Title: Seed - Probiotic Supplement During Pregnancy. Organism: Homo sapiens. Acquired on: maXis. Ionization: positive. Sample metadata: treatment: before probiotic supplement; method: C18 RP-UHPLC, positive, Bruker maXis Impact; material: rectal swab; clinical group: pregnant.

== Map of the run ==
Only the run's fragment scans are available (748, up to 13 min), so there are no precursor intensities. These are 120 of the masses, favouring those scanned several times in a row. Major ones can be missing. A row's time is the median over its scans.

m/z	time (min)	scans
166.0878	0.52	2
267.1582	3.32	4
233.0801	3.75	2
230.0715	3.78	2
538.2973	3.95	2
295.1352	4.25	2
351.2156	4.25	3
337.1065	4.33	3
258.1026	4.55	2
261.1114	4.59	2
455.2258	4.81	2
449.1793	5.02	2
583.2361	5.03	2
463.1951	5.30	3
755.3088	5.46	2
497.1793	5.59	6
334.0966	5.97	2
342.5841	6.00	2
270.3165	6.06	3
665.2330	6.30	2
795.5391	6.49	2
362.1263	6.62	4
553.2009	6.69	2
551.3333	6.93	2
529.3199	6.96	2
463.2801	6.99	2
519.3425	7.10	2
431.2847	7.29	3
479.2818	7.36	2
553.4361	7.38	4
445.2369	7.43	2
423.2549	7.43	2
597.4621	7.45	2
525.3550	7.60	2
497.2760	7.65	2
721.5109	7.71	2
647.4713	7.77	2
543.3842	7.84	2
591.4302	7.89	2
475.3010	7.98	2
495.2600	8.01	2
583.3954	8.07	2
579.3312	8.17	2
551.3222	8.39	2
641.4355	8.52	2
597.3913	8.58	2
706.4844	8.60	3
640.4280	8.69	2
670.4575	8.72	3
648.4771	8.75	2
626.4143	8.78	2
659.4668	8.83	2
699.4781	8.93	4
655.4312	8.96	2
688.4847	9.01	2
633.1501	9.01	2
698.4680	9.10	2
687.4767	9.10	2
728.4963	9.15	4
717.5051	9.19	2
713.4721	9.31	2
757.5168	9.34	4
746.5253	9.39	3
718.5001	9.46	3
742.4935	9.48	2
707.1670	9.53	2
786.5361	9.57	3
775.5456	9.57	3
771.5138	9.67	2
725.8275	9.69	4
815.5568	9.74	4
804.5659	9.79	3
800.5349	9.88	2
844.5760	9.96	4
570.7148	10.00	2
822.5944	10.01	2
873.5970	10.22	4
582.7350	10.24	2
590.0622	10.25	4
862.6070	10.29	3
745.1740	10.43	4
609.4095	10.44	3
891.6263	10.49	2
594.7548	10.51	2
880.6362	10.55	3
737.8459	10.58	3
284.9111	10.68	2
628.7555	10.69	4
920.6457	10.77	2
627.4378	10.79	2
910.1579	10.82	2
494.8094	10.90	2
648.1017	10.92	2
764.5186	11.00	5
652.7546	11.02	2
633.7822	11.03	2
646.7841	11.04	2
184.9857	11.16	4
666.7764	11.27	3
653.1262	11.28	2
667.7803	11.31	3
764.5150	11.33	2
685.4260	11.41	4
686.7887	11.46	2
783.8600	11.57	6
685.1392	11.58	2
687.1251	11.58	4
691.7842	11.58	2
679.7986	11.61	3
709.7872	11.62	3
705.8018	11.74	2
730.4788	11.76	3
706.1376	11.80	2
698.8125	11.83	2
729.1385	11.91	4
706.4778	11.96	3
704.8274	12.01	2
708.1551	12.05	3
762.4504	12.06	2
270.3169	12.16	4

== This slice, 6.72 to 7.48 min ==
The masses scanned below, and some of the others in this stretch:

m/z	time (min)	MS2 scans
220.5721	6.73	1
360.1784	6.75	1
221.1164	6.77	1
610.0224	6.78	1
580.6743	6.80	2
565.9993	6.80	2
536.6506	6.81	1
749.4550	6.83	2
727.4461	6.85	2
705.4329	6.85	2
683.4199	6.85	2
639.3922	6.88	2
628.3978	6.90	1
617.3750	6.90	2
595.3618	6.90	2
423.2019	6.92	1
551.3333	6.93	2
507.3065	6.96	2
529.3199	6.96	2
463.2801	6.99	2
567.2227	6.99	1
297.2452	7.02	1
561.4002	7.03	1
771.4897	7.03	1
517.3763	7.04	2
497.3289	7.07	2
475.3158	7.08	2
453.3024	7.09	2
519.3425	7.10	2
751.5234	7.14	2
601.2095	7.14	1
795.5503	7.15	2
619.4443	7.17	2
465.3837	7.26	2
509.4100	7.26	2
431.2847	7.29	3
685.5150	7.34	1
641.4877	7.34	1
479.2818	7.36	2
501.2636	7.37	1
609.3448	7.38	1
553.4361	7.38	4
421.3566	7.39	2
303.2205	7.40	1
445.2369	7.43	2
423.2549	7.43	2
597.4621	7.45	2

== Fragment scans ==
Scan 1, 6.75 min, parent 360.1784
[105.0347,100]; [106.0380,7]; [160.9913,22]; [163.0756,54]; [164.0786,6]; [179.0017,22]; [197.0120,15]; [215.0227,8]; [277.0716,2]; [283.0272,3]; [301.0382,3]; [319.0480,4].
[M+NH4]+ of C20H22O5; best candidate, uncertain: Di(propylene glycol) dibenzoate, CC(COCC(C)OC(=O)c1ccccc1)OC(=O)c1ccccc1. Class: Benzene and substituted derivatives.
Peaks:
163.0756 = C10H11O2+ (loss of C10H15NO3)
105.0347 = C7H5O+
Possible structures for C20H22O5 [M+NH4]+ (probability):
Di(propylene glycol) dibenzoate, CC(COCC(C)OC(=O)c1ccccc1)OC(=O)c1ccccc1, p=0.59
2-(2-benzoyloxypropoxy)propyl benzoate, CC(COC(=O)c1ccccc1)OCC(C)OC(=O)c1ccccc1, p=0.14
2-(1-benzoyloxypropan-2-yloxy)propyl benzoate, CC(COC(=O)c1ccccc1)OC(C)COC(=O)c1ccccc1, p=0.06
3-(3-benzoyloxypropoxy)propyl benzoate, O=C(OCCCOCCCOC(=O)c1ccccc1)c1ccccc1, p=0.04
something else, p=0.17

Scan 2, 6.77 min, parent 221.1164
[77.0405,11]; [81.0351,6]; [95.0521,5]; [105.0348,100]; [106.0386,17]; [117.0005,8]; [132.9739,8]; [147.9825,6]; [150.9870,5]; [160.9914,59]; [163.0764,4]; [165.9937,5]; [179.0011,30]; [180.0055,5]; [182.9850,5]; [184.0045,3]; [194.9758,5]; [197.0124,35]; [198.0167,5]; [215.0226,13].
Likely formula C13H16O3 ([M+H]+, ion C13H17O3+). Much of the strong signal is not assigned to this ion.

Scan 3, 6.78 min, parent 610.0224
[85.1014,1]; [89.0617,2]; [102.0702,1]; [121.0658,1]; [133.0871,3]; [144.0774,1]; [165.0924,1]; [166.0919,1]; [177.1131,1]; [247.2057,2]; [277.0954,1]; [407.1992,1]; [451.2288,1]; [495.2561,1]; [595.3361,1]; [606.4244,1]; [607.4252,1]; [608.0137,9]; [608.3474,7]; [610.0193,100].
By mass alone: 89.0617 C4H9O2+, 85.1014 C6H13+. No formula scored well. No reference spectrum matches.

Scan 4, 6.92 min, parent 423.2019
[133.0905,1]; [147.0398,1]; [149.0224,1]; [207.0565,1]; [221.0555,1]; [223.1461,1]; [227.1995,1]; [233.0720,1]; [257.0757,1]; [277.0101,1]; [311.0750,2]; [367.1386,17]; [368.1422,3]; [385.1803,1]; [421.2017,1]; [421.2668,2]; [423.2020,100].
Best ion formula, uncertain: C20H32NaO8+. Another ion of the same compound would help confirm this.
Peaks:
423.2020 = C20H32NaO8+ precursor
385.1803 = C17H30NaO8+ (loss of C3H2)
367.1386 = C16H24NaO8+ (loss of C4H8)
311.0750 = C12H16NaO8+ (loss of C8H16)
227.1995 = C14H27O2+ (loss of C6H5NaO6)

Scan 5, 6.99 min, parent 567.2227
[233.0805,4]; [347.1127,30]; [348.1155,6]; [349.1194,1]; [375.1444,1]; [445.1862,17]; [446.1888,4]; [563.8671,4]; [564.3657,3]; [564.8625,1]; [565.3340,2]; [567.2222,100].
Likely formula C29H36O10 ([M+Na]+, ion C29H36NaO10+). A better scan would help confirm this.

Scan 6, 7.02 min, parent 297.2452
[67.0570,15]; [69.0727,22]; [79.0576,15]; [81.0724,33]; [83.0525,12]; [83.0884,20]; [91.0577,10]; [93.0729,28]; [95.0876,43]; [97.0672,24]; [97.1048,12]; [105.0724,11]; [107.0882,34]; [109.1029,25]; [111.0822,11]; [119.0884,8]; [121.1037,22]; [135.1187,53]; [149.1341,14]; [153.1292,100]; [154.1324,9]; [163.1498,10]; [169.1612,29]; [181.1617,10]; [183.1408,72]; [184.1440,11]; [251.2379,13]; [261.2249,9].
Best ion formula, uncertain: C18H33O3+. A better scan would help confirm this. Much of the strong signal is not assigned to this ion.

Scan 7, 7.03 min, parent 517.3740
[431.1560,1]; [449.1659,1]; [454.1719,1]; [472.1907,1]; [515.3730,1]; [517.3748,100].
Best ion formula, uncertain: C26H54NaO8+. A better scan would help confirm this.

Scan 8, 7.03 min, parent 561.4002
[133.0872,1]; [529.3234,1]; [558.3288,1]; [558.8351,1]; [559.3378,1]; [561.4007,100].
Best ion formula, uncertain: C28H58NaO9+. A better scan would help confirm this.

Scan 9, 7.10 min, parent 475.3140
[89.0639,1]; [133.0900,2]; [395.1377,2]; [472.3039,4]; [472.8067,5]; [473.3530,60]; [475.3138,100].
Best ion formula, uncertain: C27H43N2O5+. The call may need more than this one scan.

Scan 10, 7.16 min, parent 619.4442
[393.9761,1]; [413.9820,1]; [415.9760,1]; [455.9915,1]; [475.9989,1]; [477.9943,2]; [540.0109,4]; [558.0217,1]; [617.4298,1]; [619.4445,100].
Best ion formula, uncertain: C31H64NaO10+. Another ion of the same compound would help confirm this.

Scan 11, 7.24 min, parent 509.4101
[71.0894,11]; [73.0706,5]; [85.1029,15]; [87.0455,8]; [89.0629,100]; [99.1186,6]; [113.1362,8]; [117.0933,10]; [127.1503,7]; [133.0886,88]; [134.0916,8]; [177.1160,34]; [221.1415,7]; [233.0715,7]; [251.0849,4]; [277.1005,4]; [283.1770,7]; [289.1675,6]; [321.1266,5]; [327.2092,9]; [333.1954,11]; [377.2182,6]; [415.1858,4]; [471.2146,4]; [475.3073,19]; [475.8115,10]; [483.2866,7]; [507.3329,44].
Best ion formula, uncertain: C27H57O8+. A better scan would help confirm this. Much of the strong signal is not assigned to this ion.

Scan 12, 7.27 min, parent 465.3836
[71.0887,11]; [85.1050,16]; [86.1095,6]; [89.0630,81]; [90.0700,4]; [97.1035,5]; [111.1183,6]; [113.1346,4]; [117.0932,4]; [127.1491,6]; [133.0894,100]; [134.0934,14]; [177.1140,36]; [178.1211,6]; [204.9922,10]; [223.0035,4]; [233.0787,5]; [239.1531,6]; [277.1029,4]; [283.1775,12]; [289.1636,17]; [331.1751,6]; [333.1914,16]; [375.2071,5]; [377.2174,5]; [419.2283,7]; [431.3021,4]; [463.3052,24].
Ion formula C25H53O7+; adduct and structure open. A better scan would help confirm this. Much of the strong signal is not assigned to this ion.

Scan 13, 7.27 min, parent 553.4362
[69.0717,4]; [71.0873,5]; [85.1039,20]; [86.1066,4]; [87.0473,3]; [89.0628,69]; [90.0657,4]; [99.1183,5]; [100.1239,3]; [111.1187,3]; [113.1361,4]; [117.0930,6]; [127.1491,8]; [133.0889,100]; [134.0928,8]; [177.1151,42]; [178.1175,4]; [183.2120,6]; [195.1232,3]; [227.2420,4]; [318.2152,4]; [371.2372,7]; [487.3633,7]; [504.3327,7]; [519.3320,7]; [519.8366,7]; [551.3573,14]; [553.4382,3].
Best ion formula, uncertain: C29H61O9+. A better scan would help confirm this. Much of the strong signal is not assigned to this ion.

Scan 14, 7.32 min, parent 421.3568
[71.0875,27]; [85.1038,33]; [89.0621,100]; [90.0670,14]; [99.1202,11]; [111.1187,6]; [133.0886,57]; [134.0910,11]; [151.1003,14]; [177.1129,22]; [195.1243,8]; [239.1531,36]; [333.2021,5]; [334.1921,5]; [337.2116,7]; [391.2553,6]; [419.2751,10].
By mass alone: 111.1187 C8H15+, 71.0875 C5H11+. No formula scored well. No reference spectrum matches.

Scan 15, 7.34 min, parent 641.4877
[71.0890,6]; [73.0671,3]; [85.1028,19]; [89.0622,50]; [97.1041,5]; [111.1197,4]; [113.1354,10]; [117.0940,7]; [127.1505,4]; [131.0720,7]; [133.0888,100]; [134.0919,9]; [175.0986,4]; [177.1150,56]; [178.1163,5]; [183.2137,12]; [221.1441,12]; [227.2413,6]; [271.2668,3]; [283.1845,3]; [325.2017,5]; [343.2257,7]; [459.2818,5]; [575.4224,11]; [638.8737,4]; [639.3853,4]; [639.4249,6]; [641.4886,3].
Best ion formula, uncertain: C33H69O11+. A better scan would help confirm this. Much of the strong signal is not assigned to this ion.

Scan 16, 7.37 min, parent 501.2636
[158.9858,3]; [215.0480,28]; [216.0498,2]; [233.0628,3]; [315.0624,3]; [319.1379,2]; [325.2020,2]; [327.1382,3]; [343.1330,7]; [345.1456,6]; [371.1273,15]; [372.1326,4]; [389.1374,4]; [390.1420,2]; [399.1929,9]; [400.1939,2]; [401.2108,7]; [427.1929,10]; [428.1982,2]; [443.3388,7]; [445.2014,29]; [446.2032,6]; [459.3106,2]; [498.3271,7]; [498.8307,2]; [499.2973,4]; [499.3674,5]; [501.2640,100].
Losses from the precursor: C4H8 to 445.2014. Candidate ion formulas, none certain: C25H42O8P+, score 0.09. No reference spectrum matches.

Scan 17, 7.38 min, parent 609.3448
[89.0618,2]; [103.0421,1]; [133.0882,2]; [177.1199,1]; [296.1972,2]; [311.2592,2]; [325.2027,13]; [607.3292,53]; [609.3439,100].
Best ion formula, uncertain: C34H50NaO8+.

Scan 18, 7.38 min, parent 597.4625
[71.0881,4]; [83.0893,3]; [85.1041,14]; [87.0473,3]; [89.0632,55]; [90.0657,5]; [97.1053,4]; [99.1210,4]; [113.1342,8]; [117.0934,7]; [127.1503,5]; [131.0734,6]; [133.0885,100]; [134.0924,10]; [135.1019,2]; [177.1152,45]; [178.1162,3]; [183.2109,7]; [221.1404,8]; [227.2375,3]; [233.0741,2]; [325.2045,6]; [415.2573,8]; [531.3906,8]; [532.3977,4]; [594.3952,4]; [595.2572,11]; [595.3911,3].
Best ion formula, uncertain: C31H65O10+. A better scan would help confirm this. Much of the strong signal is not assigned to this ion.

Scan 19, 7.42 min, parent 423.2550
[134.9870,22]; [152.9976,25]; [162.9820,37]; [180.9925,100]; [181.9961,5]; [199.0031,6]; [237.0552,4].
Best ion formula, uncertain: C20H40O7P+. A better scan would help confirm this. Much of the strong signal is not assigned to this ion.

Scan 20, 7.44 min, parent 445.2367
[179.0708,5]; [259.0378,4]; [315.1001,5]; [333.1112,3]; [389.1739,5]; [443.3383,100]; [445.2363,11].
Best ion formula, uncertain: C20H39NaO7P+. A better scan would help confirm this. Much of the strong signal is not assigned to this ion.

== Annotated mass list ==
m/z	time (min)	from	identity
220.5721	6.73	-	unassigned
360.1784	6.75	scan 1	tentatively Di(propylene glycol) dibenzoate, C20H22O5 [M+NH4]+, usually a lab contaminant
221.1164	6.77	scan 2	probably C13H16O3 [M+H]+ (the spectrum may be mixed)
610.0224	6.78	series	probably an ethoxylated polymer, one of a series 44.026 Da apart in neutral mass
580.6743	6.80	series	probably an ethoxylated polymer, one of a series 44.026 Da apart in neutral mass
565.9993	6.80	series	probably an ethoxylated polymer, one of a series 44.026 Da apart in neutral mass
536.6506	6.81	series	probably an ethoxylated polymer, one of a series 44.026 Da apart in neutral mass
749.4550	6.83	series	probably an ethoxylated polymer, one of a series 44.026 Da apart in neutral mass
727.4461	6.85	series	probably an ethoxylated polymer, one of a series 44.026 Da apart in neutral mass
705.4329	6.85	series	probably an ethoxylated polymer, one of a series 44.026 Da apart in neutral mass
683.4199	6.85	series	probably an ethoxylated polymer, one of a series 44.026 Da apart in neutral mass
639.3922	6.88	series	probably an ethoxylated polymer, one of a series 44.026 Da apart in neutral mass
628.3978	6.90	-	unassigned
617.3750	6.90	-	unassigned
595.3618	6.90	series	probably an ethoxylated polymer, one of a series 44.026 Da apart in neutral mass
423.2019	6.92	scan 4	tentatively C20H32NaO8+
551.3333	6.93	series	probably an ethoxylated polymer, one of a series 44.026 Da apart in neutral mass
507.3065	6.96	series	probably an ethoxylated polymer, one of a series 44.026 Da apart in neutral mass
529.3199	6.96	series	probably an ethoxylated polymer, one of a series 44.026 Da apart in neutral mass
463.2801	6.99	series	probably an ethoxylated polymer, one of a series 44.026 Da apart in neutral mass
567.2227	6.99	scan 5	probably C29H36O10 [M+Na]+
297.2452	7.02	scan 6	tentatively C18H33O3+ (the spectrum may be mixed)
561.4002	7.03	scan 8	tentatively C28H58NaO9+
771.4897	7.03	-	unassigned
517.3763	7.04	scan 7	tentatively C26H54NaO8+
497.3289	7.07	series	probably an ethoxylated polymer, one of a series 44.026 Da apart in neutral mass
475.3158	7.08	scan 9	tentatively C27H43N2O5+
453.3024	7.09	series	probably an ethoxylated polymer, one of a series 44.026 Da apart in neutral mass
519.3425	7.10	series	probably an ethoxylated polymer, one of a series 44.026 Da apart in neutral mass
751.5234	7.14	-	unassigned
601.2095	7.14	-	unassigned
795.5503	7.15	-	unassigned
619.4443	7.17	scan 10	tentatively C31H64NaO10+
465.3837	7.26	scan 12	probably C25H53O7+ (the spectrum may be mixed), in a PEG-type series, so probably a contaminant
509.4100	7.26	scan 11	tentatively C27H57O8+ (the spectrum may be mixed), in a PEG-type series, so probably a contaminant
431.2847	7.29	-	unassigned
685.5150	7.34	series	probably an ethoxylated polymer, one of a series 44.026 Da apart in neutral mass
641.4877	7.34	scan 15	tentatively C33H69O11+ (the spectrum may be mixed), in a PEG-type series, so probably a contaminant
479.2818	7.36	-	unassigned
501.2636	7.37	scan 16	unassigned
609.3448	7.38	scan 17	tentatively C34H50NaO8+
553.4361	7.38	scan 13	tentatively C29H61O9+ (the spectrum may be mixed), in a PEG-type series, so probably a contaminant
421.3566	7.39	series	probably an ethoxylated polymer, one of a series 44.026 Da apart in neutral mass
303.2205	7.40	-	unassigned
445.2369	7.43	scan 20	tentatively C20H39NaO7P+ (the spectrum may be mixed)
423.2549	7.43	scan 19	tentatively C20H40O7P+ (the spectrum may be mixed)
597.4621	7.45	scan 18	tentatively C31H65O10+ (the spectrum may be mixed), in a PEG-type series, so probably a contaminant